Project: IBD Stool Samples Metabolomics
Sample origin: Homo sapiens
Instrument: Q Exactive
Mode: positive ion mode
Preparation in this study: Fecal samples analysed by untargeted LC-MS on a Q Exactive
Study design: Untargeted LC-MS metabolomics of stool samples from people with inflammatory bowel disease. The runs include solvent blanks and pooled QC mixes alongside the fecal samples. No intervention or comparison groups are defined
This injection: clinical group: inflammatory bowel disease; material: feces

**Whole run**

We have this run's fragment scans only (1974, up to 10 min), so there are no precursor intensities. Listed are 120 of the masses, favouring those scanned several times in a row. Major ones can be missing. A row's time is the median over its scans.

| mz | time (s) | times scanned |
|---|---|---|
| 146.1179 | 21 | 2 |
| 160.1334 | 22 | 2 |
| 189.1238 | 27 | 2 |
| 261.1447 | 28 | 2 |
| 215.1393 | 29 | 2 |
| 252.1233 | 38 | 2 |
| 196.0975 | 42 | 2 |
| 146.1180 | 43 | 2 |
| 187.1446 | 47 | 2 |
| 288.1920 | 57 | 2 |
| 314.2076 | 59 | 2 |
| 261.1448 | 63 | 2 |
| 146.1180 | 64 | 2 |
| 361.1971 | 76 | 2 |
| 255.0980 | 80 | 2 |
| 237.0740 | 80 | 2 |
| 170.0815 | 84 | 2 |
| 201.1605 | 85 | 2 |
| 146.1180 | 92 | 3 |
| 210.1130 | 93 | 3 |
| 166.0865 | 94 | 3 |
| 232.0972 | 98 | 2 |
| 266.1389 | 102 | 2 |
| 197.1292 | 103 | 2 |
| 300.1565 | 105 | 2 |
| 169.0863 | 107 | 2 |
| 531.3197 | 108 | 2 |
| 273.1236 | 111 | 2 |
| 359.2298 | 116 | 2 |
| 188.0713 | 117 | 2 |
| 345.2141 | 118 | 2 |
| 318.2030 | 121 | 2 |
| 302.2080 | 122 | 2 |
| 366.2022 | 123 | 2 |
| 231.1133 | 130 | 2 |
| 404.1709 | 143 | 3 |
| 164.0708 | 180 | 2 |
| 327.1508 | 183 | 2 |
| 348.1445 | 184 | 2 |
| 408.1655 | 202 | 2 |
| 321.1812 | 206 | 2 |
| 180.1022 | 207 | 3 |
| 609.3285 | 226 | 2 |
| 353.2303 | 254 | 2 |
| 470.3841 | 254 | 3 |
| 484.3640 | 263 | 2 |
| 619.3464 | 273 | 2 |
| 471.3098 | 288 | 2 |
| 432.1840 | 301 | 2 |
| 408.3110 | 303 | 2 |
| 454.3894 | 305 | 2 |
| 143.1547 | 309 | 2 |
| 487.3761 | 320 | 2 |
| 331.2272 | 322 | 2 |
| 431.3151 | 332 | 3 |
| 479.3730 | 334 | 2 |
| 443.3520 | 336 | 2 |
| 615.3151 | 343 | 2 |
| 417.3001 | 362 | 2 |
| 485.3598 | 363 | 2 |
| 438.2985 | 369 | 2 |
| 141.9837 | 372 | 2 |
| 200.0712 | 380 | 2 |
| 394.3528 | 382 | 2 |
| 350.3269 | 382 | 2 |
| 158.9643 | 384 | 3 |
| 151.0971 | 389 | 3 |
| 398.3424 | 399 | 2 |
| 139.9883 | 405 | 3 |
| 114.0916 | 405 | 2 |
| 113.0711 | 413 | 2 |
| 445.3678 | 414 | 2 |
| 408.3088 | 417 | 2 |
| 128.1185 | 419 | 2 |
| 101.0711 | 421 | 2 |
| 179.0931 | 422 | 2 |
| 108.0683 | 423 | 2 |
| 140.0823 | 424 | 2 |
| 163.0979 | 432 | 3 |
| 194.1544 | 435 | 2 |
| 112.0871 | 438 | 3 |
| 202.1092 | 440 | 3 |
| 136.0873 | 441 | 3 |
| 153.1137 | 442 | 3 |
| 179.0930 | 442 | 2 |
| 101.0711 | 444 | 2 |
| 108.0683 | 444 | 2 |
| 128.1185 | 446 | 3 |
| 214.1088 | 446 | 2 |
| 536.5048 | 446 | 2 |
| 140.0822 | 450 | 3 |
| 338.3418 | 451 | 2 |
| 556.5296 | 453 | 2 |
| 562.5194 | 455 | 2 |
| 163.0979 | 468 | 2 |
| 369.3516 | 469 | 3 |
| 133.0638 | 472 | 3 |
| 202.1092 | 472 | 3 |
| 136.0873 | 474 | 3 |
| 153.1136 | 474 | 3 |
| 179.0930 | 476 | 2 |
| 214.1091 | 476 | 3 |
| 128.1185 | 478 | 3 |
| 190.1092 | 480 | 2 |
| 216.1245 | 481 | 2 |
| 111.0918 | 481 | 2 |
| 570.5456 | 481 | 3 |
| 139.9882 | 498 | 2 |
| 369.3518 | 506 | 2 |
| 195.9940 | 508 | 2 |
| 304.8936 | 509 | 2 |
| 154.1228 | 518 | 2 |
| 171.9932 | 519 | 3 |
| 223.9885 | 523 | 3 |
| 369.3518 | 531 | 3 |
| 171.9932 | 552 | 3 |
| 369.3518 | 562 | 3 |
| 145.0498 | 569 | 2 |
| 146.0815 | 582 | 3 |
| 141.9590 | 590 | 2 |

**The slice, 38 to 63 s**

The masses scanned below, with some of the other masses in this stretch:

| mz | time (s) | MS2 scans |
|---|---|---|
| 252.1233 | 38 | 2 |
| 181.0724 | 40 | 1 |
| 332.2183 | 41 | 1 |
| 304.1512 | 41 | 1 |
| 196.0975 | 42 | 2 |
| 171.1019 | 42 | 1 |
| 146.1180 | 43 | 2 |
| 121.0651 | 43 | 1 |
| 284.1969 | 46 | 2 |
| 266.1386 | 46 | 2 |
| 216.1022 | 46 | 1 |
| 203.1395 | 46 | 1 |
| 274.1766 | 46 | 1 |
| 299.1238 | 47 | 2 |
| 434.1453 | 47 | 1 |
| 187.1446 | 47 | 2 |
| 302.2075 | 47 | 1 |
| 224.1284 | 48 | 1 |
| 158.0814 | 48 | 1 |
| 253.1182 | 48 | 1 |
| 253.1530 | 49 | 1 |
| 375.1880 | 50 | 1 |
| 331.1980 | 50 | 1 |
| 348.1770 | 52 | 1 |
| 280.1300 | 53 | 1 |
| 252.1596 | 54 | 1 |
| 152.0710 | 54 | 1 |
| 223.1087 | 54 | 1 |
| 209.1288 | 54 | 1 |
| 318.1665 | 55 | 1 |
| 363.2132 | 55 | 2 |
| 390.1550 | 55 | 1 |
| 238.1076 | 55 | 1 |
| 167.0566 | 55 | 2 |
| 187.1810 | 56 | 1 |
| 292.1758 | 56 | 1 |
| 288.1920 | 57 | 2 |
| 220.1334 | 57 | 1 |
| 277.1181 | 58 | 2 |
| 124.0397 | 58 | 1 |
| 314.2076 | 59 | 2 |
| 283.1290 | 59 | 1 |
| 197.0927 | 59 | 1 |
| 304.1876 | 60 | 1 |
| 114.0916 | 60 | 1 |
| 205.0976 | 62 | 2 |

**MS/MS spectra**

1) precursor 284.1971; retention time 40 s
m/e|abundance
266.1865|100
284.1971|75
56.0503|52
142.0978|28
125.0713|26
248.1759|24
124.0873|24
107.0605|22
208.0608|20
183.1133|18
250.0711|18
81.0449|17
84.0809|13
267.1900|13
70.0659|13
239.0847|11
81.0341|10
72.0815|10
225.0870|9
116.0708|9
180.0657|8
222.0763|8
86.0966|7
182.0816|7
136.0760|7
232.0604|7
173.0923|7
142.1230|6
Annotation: C14H26N3O3+; most likely C14H25N3O3 as [M+H]+. No structure assigned.
Fragment ions: m/z 284.1971 C14H26N3O3+ precursor | m/z 266.1865 C14H24N3O2+ loss of H2O | m/z 248.1759 C14H22N3O+ loss of 2 H2O | m/z 183.1133 C9H15N2O2+ | m/z 182.0816 C9H12NO3+ | m/z 173.0923 C7H13N2O3+ | m/z 142.1230 C8H16NO+ | m/z 142.0978 C6H12N3O+ | m/z 136.0760 C8H10NO+ | m/z 125.0713 C6H9N2O+ | m/z 124.0873 C6H10N3+ | m/z 116.0708 C5H10NO2+ | m/z 107.0605 C6H7N2+ | m/z 86.0966 C5H12N+ | m/z 84.0809 C5H10N+ | m/z 81.0449 C4H5N2+ | m/z 81.0341 C5H5O+ | m/z 72.0815 C4H10N+ | m/z 70.0659 C4H8N+ | m/z 56.0503 C3H6N+
Possible structures for C14H25N3O3 [M+H]+ (probability): CCCCCC(O)CC(=O)NC(CO)Cc1cnc[nH]1 (in silico), p=0.06 | O=C(CCCCCCCO)NC(CO)Cc1cnc[nH]1 (in silico), p=0.03 | CCC(O)CCCCC(=O)NC(CO)Cc1cnc[nH]1 (in silico), p=0.03 | not listed, p=0.88

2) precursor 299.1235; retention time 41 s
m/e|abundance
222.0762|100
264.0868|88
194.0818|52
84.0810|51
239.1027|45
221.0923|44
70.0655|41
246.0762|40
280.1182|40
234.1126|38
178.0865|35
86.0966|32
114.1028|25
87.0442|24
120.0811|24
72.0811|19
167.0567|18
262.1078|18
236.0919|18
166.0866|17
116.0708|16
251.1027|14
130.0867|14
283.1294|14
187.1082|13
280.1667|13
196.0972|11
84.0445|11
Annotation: Ion formula probably C13H19N2O6+. This scan alone may not settle the call.
Fragment ions: m/z 264.0868 C13H14NO5+ loss of H2O + NH3 | m/z 251.1027 C12H15N2O4+ loss of CH4O2 | m/z 246.0762 C13H12NO4+ loss of 2 H2O + NH3 | m/z 239.1027 C11H15N2O4+ loss of C2H4O2 | m/z 236.0919 C12H14NO4+ loss of CH5NO2 | m/z 222.0762 C11H12NO4+ loss of C2H7NO2 | m/z 221.0923 C11H13N2O3+ loss of C2H6O3 | m/z 196.0972 C10H14NO3+ | m/z 194.0818 C10H12NO3+ | m/z 187.1082 C8H15N2O3+ | m/z 178.0865 C10H12NO2+ | m/z 166.0866 C9H12NO2+ | m/z 130.0867 C6H12NO2+ | m/z 120.0811 C8H10N+ | m/z 116.0708 C5H10NO2+ | m/z 87.0442 C4H7O2+ | m/z 86.0966 C5H12N+ | m/z 84.0810 C5H10N+ | m/z 84.0445 C4H6NO+ | m/z 72.0811 C4H10N+ | m/z 70.0655 C4H8N+
Possible structures for C13H15NO6 [M+NH4]+ (probability): O=C(O)CCc1cc(O)c2n(c1=O)C(C(=O)O)CCC2, p=0.10 | not listed, p=0.90

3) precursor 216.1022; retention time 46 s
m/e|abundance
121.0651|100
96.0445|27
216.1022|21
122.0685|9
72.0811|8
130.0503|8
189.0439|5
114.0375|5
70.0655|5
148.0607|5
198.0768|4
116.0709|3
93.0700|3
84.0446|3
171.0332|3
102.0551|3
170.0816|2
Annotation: The ion is C13H14NO2+.
Fragment ions: m/z 216.1022 C13H14NO2+ precursor | m/z 121.0651 C8H9O+ loss of C5H5NO | m/z 96.0445 C5H6NO+ | m/z 70.0655 C4H8N+

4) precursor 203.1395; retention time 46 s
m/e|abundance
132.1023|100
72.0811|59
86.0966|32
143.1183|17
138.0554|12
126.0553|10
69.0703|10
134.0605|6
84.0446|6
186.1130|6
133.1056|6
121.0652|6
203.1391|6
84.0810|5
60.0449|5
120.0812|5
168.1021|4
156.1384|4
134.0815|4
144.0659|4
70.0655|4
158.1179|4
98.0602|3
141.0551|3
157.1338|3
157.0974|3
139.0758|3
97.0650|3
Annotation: The ion is C9H19N2O3+. Class: Carboxylic acids and derivatives.
Fragment ions: m/z 203.1391 C9H19N2O3+ precursor | m/z 186.1130 C9H16NO3+ loss of NH3 | m/z 168.1021 C9H14NO2+ loss of H2O + NH3 | m/z 144.0659 C6H10NO3+ loss of C3H9N | m/z 143.1183 C7H15N2O+ loss of C2H4O2 | m/z 134.0815 C5H12NO3+ loss of C4H7N | m/z 132.1023 C6H14NO2+ loss of C3H5NO | m/z 126.0553 C6H8NO2+ | m/z 121.0652 C8H9O+ | m/z 120.0812 C8H10N+ | m/z 86.0966 C5H12N+ | m/z 84.0810 C5H10N+ | m/z 84.0446 C4H6NO+ | m/z 72.0811 C4H10N+ | m/z 70.0655 C4H8N+ | m/z 69.0703 C5H9+ | m/z 60.0449 C2H6NO+

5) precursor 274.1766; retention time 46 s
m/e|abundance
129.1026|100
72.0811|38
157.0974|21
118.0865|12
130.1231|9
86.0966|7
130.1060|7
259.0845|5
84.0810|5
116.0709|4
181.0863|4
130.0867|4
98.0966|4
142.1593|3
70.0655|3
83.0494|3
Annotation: C12H24N3O4+; most likely C12H23N3O4 as [M+H]+. No structure assigned.
Fragment ions: m/z 157.0974 C7H13N2O2+ | m/z 130.1231 C7H16NO+ | m/z 129.1026 C6H13N2O+ | m/z 118.0865 C5H12NO2+ | m/z 116.0709 C5H10NO2+ | m/z 86.0966 C5H12N+ | m/z 84.0810 C5H10N+ | m/z 72.0811 C4H10N+
Possible structures for C12H23N3O4 [M+H]+ (probability): Gly-Val-Val, CC(C)C(NC(=O)C(NC(=O)CN)C(C)C)C(=O)O, p=0.45 | Val-Gly-Val, CC(C)C(N)C(=O)NCC(=O)NC(C(=O)O)C(C)C, p=0.05 | not listed, p=0.50

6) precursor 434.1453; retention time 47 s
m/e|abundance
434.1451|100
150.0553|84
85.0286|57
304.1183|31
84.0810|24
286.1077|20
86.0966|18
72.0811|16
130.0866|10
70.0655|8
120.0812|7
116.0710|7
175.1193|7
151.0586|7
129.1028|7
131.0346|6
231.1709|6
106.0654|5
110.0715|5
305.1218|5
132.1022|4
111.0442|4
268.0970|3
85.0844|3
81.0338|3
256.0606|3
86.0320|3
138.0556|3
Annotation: Small ions: 131.0346 C5H7O4+, 130.0866 C6H12NO2+, 129.1028 C6H13N2O+, 120.0812 C8H10N+, 116.0710 C5H10NO2+, 110.0715 C5H8N3+, 106.0654 C7H8N+, 86.0966 C5H12N+, 85.0286 C4H5O2+, 84.0810 C5H10N+, 72.0811 C4H10N+, 70.0655 C4H8N+. Commonly read as 86.0966 (leucine or isoleucine immonium), 84.0810 (lysine or pipecolate immonium), though other structures fit.

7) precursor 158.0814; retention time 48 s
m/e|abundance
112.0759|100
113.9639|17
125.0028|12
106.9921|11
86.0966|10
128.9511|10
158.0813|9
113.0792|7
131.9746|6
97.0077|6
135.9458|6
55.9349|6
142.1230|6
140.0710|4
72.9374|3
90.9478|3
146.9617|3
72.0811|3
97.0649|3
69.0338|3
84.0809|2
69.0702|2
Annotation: C7H12NO3+; most likely C7H11NO3 as [M+H]+. No structure assigned.
Fragment ions: m/z 158.0813 C7H12NO3+ precursor | m/z 112.0759 C6H10NO+ loss of CH2O2 | m/z 86.0966 C5H12N+ loss of C2O3

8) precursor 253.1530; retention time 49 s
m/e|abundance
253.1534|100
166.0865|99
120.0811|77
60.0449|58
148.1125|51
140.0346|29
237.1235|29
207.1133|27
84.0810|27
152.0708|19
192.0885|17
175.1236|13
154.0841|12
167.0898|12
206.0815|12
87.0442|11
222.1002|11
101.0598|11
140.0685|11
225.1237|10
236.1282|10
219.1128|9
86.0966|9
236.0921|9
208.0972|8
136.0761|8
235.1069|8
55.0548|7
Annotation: C11H22N2NaO3+; most likely C11H22N2O3 as [M+Na]+. No structure assigned. Class: Carboxylic acids and derivatives.
Fragment ions: m/z 253.1534 C11H22N2NaO3+ precursor | m/z 175.1236 C11H15N2+ | m/z 166.0865 C9H12NO2+ | m/z 154.0841 C6H13NNaO2+ loss of C5H9NO | m/z 152.0708 C8H10NO2+ | m/z 148.1125 C10H14N+ | m/z 140.0685 C5H11NNaO2+ | m/z 136.0761 C8H10NO+ | m/z 120.0811 C8H10N+ | m/z 101.0598 C5H9O2+ | m/z 87.0442 C4H7O2+ | m/z 86.0966 C5H12N+ | m/z 84.0810 C5H10N+ | m/z 60.0449 C2H6NO+ | m/z 55.0548 C4H7+
Possible structures for C11H22N2O3 [M+Na]+ (probability): ValylIsoleucine, CCC(C)C(NC(=O)C(N)C(C)C)C(=O)O, p=0.05 | Valylleucine, CC(C)CC(NC(=O)C(N)C(C)C)C(=O)O, p=0.04 | H-Ile-Val-OH, CCC(C)C(N)C(=O)NC(C(=O)O)C(C)C, p=0.03 | Leucylvaline, CC(C)CC(N)C(=O)NC(C(=O)O)C(C)C, p=0.03 | not listed, p=0.85

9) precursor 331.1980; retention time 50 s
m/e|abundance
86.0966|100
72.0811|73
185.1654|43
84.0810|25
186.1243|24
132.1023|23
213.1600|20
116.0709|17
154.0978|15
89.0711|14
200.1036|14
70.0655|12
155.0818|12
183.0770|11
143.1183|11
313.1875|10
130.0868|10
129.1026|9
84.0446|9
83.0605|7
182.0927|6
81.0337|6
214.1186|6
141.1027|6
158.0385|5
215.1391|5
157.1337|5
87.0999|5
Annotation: C14H27N4O5+; most likely C14H26N4O5 as [M+H]+. No structure assigned.
Fragment ions: m/z 313.1875 C14H25N4O4+ loss of H2O | m/z 215.1391 C10H19N2O3+ | m/z 214.1186 C9H16N3O3+ | m/z 213.1600 C11H21N2O2+ | m/z 200.1036 C8H14N3O3+ | m/z 186.1243 C8H16N3O2+ | m/z 185.1654 C10H21N2O+ | m/z 183.0770 C8H11N2O3+ | m/z 182.0927 C8H12N3O2+ | m/z 157.1337 C8H17N2O+ | m/z 155.0818 C7H11N2O2+ | m/z 154.0978 C7H12N3O+ | m/z 143.1183 C7H15N2O+ | m/z 141.1027 C7H13N2O+ | m/z 132.1023 C6H14NO2+ | m/z 130.0868 C6H12NO2+ | m/z 129.1026 C6H13N2O+ | m/z 116.0709 C5H10NO2+ | m/z 89.0711 C3H9N2O+ | m/z 86.0966 C5H12N+ | m/z 84.0810 C5H10N+ | m/z 84.0446 C4H6NO+ | m/z 83.0605 C4H7N2+ | m/z 81.0337 C5H5O+ | m/z 72.0811 C4H10N+ | m/z 70.0655 C4H8N+

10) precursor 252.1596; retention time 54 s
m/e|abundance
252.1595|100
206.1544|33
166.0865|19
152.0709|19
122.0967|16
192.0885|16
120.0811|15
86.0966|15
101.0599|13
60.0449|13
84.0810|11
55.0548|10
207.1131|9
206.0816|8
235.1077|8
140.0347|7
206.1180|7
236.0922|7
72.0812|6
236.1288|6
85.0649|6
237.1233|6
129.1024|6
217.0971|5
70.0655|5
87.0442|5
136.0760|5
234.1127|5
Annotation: The ion is C14H22NO3+.
Fragment ions: m/z 252.1595 C14H22NO3+ precursor | m/z 236.1288 C13H18NO3+ loss of CH4 | m/z 206.1544 C13H20NO+ loss of CH2O2 | m/z 206.1180 C12H16NO2+ loss of C2H6O | m/z 166.0865 C9H12NO2+ loss of C5H10O | m/z 152.0709 C8H10NO2+ | m/z 140.0347 C6H6NO3+ | m/z 136.0760 C8H10NO+ | m/z 122.0967 C8H12N+ | m/z 120.0811 C8H10N+ | m/z 101.0599 C5H9O2+ | m/z 87.0442 C4H7O2+ | m/z 86.0966 C5H12N+ | m/z 85.0649 C5H9O+ | m/z 84.0810 C5H10N+ | m/z 72.0812 C4H10N+ | m/z 70.0655 C4H8N+ | m/z 60.0449 C2H6NO+ | m/z 55.0548 C4H7+

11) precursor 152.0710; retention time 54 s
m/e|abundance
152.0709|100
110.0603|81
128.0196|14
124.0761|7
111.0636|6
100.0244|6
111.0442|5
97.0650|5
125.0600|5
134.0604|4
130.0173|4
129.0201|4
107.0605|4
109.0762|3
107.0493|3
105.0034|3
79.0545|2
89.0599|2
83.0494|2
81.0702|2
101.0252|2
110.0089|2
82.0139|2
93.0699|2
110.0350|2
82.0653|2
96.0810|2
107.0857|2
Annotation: The ion is C8H10NO2+. Class: Phenols. May be an in-source fragment.
Fragment ions: m/z 152.0709 C8H10NO2+ precursor | m/z 134.0604 C8H8NO+ loss of H2O | m/z 125.0600 C7H9O2+ loss of HCN | m/z 124.0761 C7H10NO+ loss of CO | m/z 111.0442 C6H7O2+ loss of C2H3N | m/z 110.0603 C6H8NO+ loss of C2H2O | m/z 107.0493 C7H7O+ loss of CH3NO | m/z 97.0650 C6H9O+ loss of C2HNO

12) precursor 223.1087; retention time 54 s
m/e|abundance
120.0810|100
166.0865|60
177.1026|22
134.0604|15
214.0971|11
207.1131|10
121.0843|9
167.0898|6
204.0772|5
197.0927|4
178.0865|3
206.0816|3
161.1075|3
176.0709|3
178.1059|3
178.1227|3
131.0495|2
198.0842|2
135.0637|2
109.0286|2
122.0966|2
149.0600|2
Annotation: [M+H]+ of C11H14N2O3. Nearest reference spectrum Glycyl-L-phenylalanine, c1cccc(CC(NC(=O)CN)C(=O)O)c1; the fit is partial, so an isomer is as likely.
Fragment ions: m/z 206.0816 C11H12NO3+ loss of NH3 | m/z 178.0865 C10H12NO2+ loss of CH3NO | m/z 177.1026 C10H13N2O+ loss of CH2O2 | m/z 176.0709 C10H10NO2+ loss of CH5NO | m/z 166.0865 C9H12NO2+ loss of C2H3NO | m/z 149.0600 C9H9O2+ loss of C2H6N2O | m/z 134.0604 C8H8NO+ loss of C3H7NO2 | m/z 131.0495 C9H7O+ loss of C2H8N2O2 | m/z 122.0966 C8H12N+ | m/z 120.0810 C8H10N+

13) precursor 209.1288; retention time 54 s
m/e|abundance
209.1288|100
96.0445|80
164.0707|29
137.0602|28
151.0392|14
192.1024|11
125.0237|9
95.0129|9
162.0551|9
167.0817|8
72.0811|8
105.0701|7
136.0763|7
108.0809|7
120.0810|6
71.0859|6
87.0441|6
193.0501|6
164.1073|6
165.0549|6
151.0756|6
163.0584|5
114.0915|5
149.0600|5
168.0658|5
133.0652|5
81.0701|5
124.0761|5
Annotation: The ion is C11H17N2O2+.
Fragment ions: m/z 209.1288 C11H17N2O2+ precursor | m/z 192.1024 C11H14NO2+ loss of NH3 | m/z 167.0817 C8H11N2O2+ loss of C3H6 | m/z 164.1073 C10H14NO+ loss of CH3NO | m/z 164.0707 C9H10NO2+ loss of C2H7N | m/z 151.0756 C9H11O2+ loss of C2H6N2 | m/z 149.0600 C9H9O2+ loss of C2H8N2 | m/z 137.0602 C8H9O2+ loss of C3H8N2 | m/z 136.0763 C8H10NO+ loss of C3H7NO | m/z 133.0652 C9H9O+ loss of C2H8N2O | m/z 124.0761 C7H10NO+ loss of C4H7NO | m/z 120.0810 C8H10N+ loss of C3H7NO2 | m/z 114.0915 C6H12NO+ loss of C5H5NO | m/z 108.0809 C7H10N+ | m/z 105.0701 C8H9+ | m/z 96.0445 C5H6NO+ | m/z 95.0129 C5H3O2+ | m/z 87.0441 C4H7O2+ | m/z 81.0701 C6H9+ | m/z 72.0811 C4H10N+ | m/z 71.0859 C5H11+

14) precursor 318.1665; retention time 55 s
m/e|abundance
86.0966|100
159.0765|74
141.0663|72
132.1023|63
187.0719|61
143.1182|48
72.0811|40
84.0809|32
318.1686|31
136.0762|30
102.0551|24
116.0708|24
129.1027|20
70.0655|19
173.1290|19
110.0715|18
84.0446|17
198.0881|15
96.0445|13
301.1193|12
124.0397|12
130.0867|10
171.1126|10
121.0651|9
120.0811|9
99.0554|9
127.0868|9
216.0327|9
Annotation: C13H24N3O6+; most likely C13H23N3O6 as [M+H]+. No structure assigned.
Fragment ions: m/z 318.1686 C13H24N3O6+ precursor | m/z 198.0881 C8H12N3O3+ | m/z 187.0719 C7H11N2O4+ | m/z 173.1290 C8H17N2O2+ | m/z 171.1126 C8H15N2O2+ | m/z 159.0765 C6H11N2O3+ | m/z 143.1182 C7H15N2O+ | m/z 141.0663 C6H9N2O2+ | m/z 136.0762 C8H10NO+ | m/z 132.1023 C6H14NO2+ | m/z 130.0867 C6H12NO2+ | m/z 129.1027 C6H13N2O+ | m/z 127.0868 C6H11N2O+ | m/z 124.0397 C6H6NO2+ | m/z 121.0651 C8H9O+ | m/z 120.0811 C8H10N+ | m/z 116.0708 C5H10NO2+ | m/z 110.0715 C5H8N3+ | m/z 102.0551 C4H8NO2+ | m/z 99.0554 C4H7N2O+ | m/z 96.0445 C5H6NO+ | m/z 86.0966 C5H12N+ | m/z 84.0809 C5H10N+ | m/z 84.0446 C4H6NO+ | m/z 72.0811 C4H10N+ | m/z 70.0655 C4H8N+

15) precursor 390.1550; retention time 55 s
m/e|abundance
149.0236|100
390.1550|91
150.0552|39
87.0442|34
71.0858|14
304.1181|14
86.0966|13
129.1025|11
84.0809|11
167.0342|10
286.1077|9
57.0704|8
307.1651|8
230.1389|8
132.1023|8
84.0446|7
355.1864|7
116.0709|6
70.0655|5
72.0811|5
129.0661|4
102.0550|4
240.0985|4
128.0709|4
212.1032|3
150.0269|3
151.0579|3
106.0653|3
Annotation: Ion formula probably C20H24NO7+.
Fragment ions: m/z 390.1550 C20H24NO7+ precursor | m/z 304.1181 C16H18NO5+ loss of C4H6O2 | m/z 286.1077 C16H16NO4+ | m/z 167.0342 C8H7O4+ | m/z 150.0552 C8H8NO2+ | m/z 149.0236 C8H5O3+ | m/z 132.1023 C6H14NO2+ | m/z 116.0709 C5H10NO2+ | m/z 87.0442 C4H7O2+ | m/z 86.0966 C5H12N+ | m/z 84.0809 C5H10N+ | m/z 84.0446 C4H6NO+ | m/z 72.0811 C4H10N+ | m/z 71.0858 C5H11+ | m/z 70.0655 C4H8N+ | m/z 57.0704 C4H9+

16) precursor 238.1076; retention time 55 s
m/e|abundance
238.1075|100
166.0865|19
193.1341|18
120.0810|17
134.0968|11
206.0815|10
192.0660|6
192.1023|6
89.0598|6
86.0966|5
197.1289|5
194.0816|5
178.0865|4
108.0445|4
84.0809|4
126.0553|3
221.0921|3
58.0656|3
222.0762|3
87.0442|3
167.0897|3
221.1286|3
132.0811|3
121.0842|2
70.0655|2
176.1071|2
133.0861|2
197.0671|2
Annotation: C12H16NO4+; most likely C12H15NO4 as [M+H]+. No structure assigned.
Fragment ions: m/z 238.1075 C12H16NO4+ precursor | m/z 222.0762 C11H12NO4+ loss of CH4 | m/z 206.0815 C11H12NO3+ loss of CH4O | m/z 194.0816 C10H12NO3+ loss of C2H4O | m/z 192.1023 C11H14NO2+ loss of CH2O2 | m/z 192.0660 C10H10NO3+ loss of C2H6O | m/z 178.0865 C10H12NO2+ loss of C2H4O2 | m/z 176.1071 C11H14NO+ loss of CH2O3 | m/z 166.0865 C9H12NO2+ loss of C3H4O2 | m/z 134.0968 C9H12N+ | m/z 133.0861 C6H13O3+ | m/z 132.0811 C9H10N+ | m/z 126.0553 C6H8NO2+ | m/z 120.0810 C8H10N+ | m/z 108.0445 C6H6NO+ | m/z 89.0598 C4H9O2+ | m/z 87.0442 C4H7O2+ | m/z 86.0966 C5H12N+ | m/z 84.0809 C5H10N+ | m/z 70.0655 C4H8N+ | m/z 58.0656 C3H8N+
Possible structures for C12H15NO4 [M+H]+ (probability): N-lactoyl-phenylalanine, CC(O)C(=O)NC(Cc1ccccc1)C(=O)O, p=0.08 | 2-[(2-methoxyacetyl)amino]-3-phenylpropanoic acid, COCC(=O)NC(Cc1ccccc1)C(=O)O, p=0.03 | not listed, p=0.89

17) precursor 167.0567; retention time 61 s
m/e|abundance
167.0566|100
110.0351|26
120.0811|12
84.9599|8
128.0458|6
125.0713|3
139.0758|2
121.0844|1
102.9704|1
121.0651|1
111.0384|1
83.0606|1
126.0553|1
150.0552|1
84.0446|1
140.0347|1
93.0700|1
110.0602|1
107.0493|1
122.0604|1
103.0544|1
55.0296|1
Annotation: Likely 1-Methylxanthine, Cn1c(=O)[nH]c2nc[nH]c2c1=O (C6H6N4O2, [M+H]+).
Fragment ions: m/z 167.0566 C6H7N4O2+ precursor | m/z 128.0458 C4H6N3O2+ loss of C2HN | m/z 110.0351 C4H4N3O+ loss of C2H3NO
Possible structures for C6H6N4O2 [M+H]+ (probability): 1-Methylxanthine, Cn1c(=O)[nH]c2nc[nH]c2c1=O, p=0.74 | not listed, p=0.26

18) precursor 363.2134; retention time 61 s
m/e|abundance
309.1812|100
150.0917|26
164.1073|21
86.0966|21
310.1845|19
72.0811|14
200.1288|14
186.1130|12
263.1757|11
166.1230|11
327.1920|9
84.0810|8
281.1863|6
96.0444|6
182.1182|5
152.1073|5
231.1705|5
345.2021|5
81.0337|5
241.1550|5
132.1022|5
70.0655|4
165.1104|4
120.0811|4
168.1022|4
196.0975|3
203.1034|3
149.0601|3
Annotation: C16H31N2O7+; most likely C16H30N2O7 as [M+H]+. No structure assigned.
Fragment ions: m/z 345.2021 C16H29N2O6+ loss of H2O | m/z 327.1920 C16H27N2O5+ loss of 2 H2O | m/z 309.1812 C16H25N2O4+ loss of 3 H2O | m/z 281.1863 C15H25N2O3+ | m/z 263.1757 C15H23N2O2+ | m/z 241.1550 C12H21N2O3+ | m/z 231.1705 C11H23N2O3+ | m/z 200.1288 C10H18NO3+ | m/z 186.1130 C9H16NO3+ | m/z 182.1182 C10H16NO2+ | m/z 166.1230 C10H16NO+ | m/z 164.1073 C10H14NO+ | m/z 152.1073 C9H14NO+ | m/z 150.0917 C9H12NO+ | m/z 132.1022 C6H14NO2+ | m/z 96.0444 C5H6NO+ | m/z 86.0966 C5H12N+ | m/z 84.0810 C5H10N+ | m/z 81.0337 C5H5O+ | m/z 72.0811 C4H10N+ | m/z 70.0655 C4H8N+

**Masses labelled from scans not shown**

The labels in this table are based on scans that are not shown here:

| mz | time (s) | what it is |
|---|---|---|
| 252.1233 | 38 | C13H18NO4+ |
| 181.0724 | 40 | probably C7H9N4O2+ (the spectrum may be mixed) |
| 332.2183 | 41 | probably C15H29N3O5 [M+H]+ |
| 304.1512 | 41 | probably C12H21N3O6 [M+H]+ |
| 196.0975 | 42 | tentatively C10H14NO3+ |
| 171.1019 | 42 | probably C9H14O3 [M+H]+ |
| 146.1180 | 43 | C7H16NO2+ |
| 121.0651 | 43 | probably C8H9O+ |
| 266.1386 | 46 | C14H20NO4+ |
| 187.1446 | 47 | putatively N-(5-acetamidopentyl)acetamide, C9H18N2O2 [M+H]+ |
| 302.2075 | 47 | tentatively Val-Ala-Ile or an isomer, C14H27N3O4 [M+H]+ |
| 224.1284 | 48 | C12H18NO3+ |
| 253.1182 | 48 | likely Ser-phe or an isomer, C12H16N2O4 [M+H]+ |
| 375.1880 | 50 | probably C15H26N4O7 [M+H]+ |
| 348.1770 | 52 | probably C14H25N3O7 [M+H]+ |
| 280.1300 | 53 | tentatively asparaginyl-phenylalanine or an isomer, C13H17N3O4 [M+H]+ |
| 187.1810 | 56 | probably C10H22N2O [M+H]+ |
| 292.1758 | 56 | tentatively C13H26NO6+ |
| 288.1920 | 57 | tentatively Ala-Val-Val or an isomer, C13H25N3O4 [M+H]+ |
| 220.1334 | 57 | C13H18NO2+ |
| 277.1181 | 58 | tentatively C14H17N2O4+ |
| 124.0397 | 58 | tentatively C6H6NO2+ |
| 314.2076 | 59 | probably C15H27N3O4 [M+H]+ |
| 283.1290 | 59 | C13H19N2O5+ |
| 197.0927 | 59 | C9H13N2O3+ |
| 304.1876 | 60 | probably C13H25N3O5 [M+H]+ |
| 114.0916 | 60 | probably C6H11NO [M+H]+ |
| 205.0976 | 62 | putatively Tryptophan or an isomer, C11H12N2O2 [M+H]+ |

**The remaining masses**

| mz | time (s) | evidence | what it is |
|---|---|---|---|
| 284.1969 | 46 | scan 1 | probably C14H25N3O3 [M+H]+ |
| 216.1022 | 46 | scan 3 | C13H14NO2+ |
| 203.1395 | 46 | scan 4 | C9H19N2O3+ |
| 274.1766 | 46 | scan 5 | probably C12H23N3O4 [M+H]+ |
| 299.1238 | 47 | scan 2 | tentatively C13H19N2O6+ |
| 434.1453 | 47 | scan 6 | unlabelled |
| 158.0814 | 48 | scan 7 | probably C7H11NO3 [M+H]+ |
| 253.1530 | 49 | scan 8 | probably C11H22N2O3 [M+Na]+ |
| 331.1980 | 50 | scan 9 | probably C14H26N4O5 [M+H]+ |
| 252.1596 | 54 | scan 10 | C14H22NO3+ |
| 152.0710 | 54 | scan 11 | C8H10NO2+ |
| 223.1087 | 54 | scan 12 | tentatively Glycyl-L-phenylalanine or an isomer, C11H14N2O3 [M+H]+ |
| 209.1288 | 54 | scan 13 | C11H17N2O2+ |
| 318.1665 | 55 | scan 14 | probably C13H23N3O6 [M+H]+ |
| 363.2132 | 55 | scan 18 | probably C16H30N2O7 [M+H]+ |
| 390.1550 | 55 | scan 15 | tentatively C20H24NO7+ |
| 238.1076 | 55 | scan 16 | probably C12H15NO4 [M+H]+ |
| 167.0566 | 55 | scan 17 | likely 1-Methylxanthine, C6H6N4O2 [M+H]+ |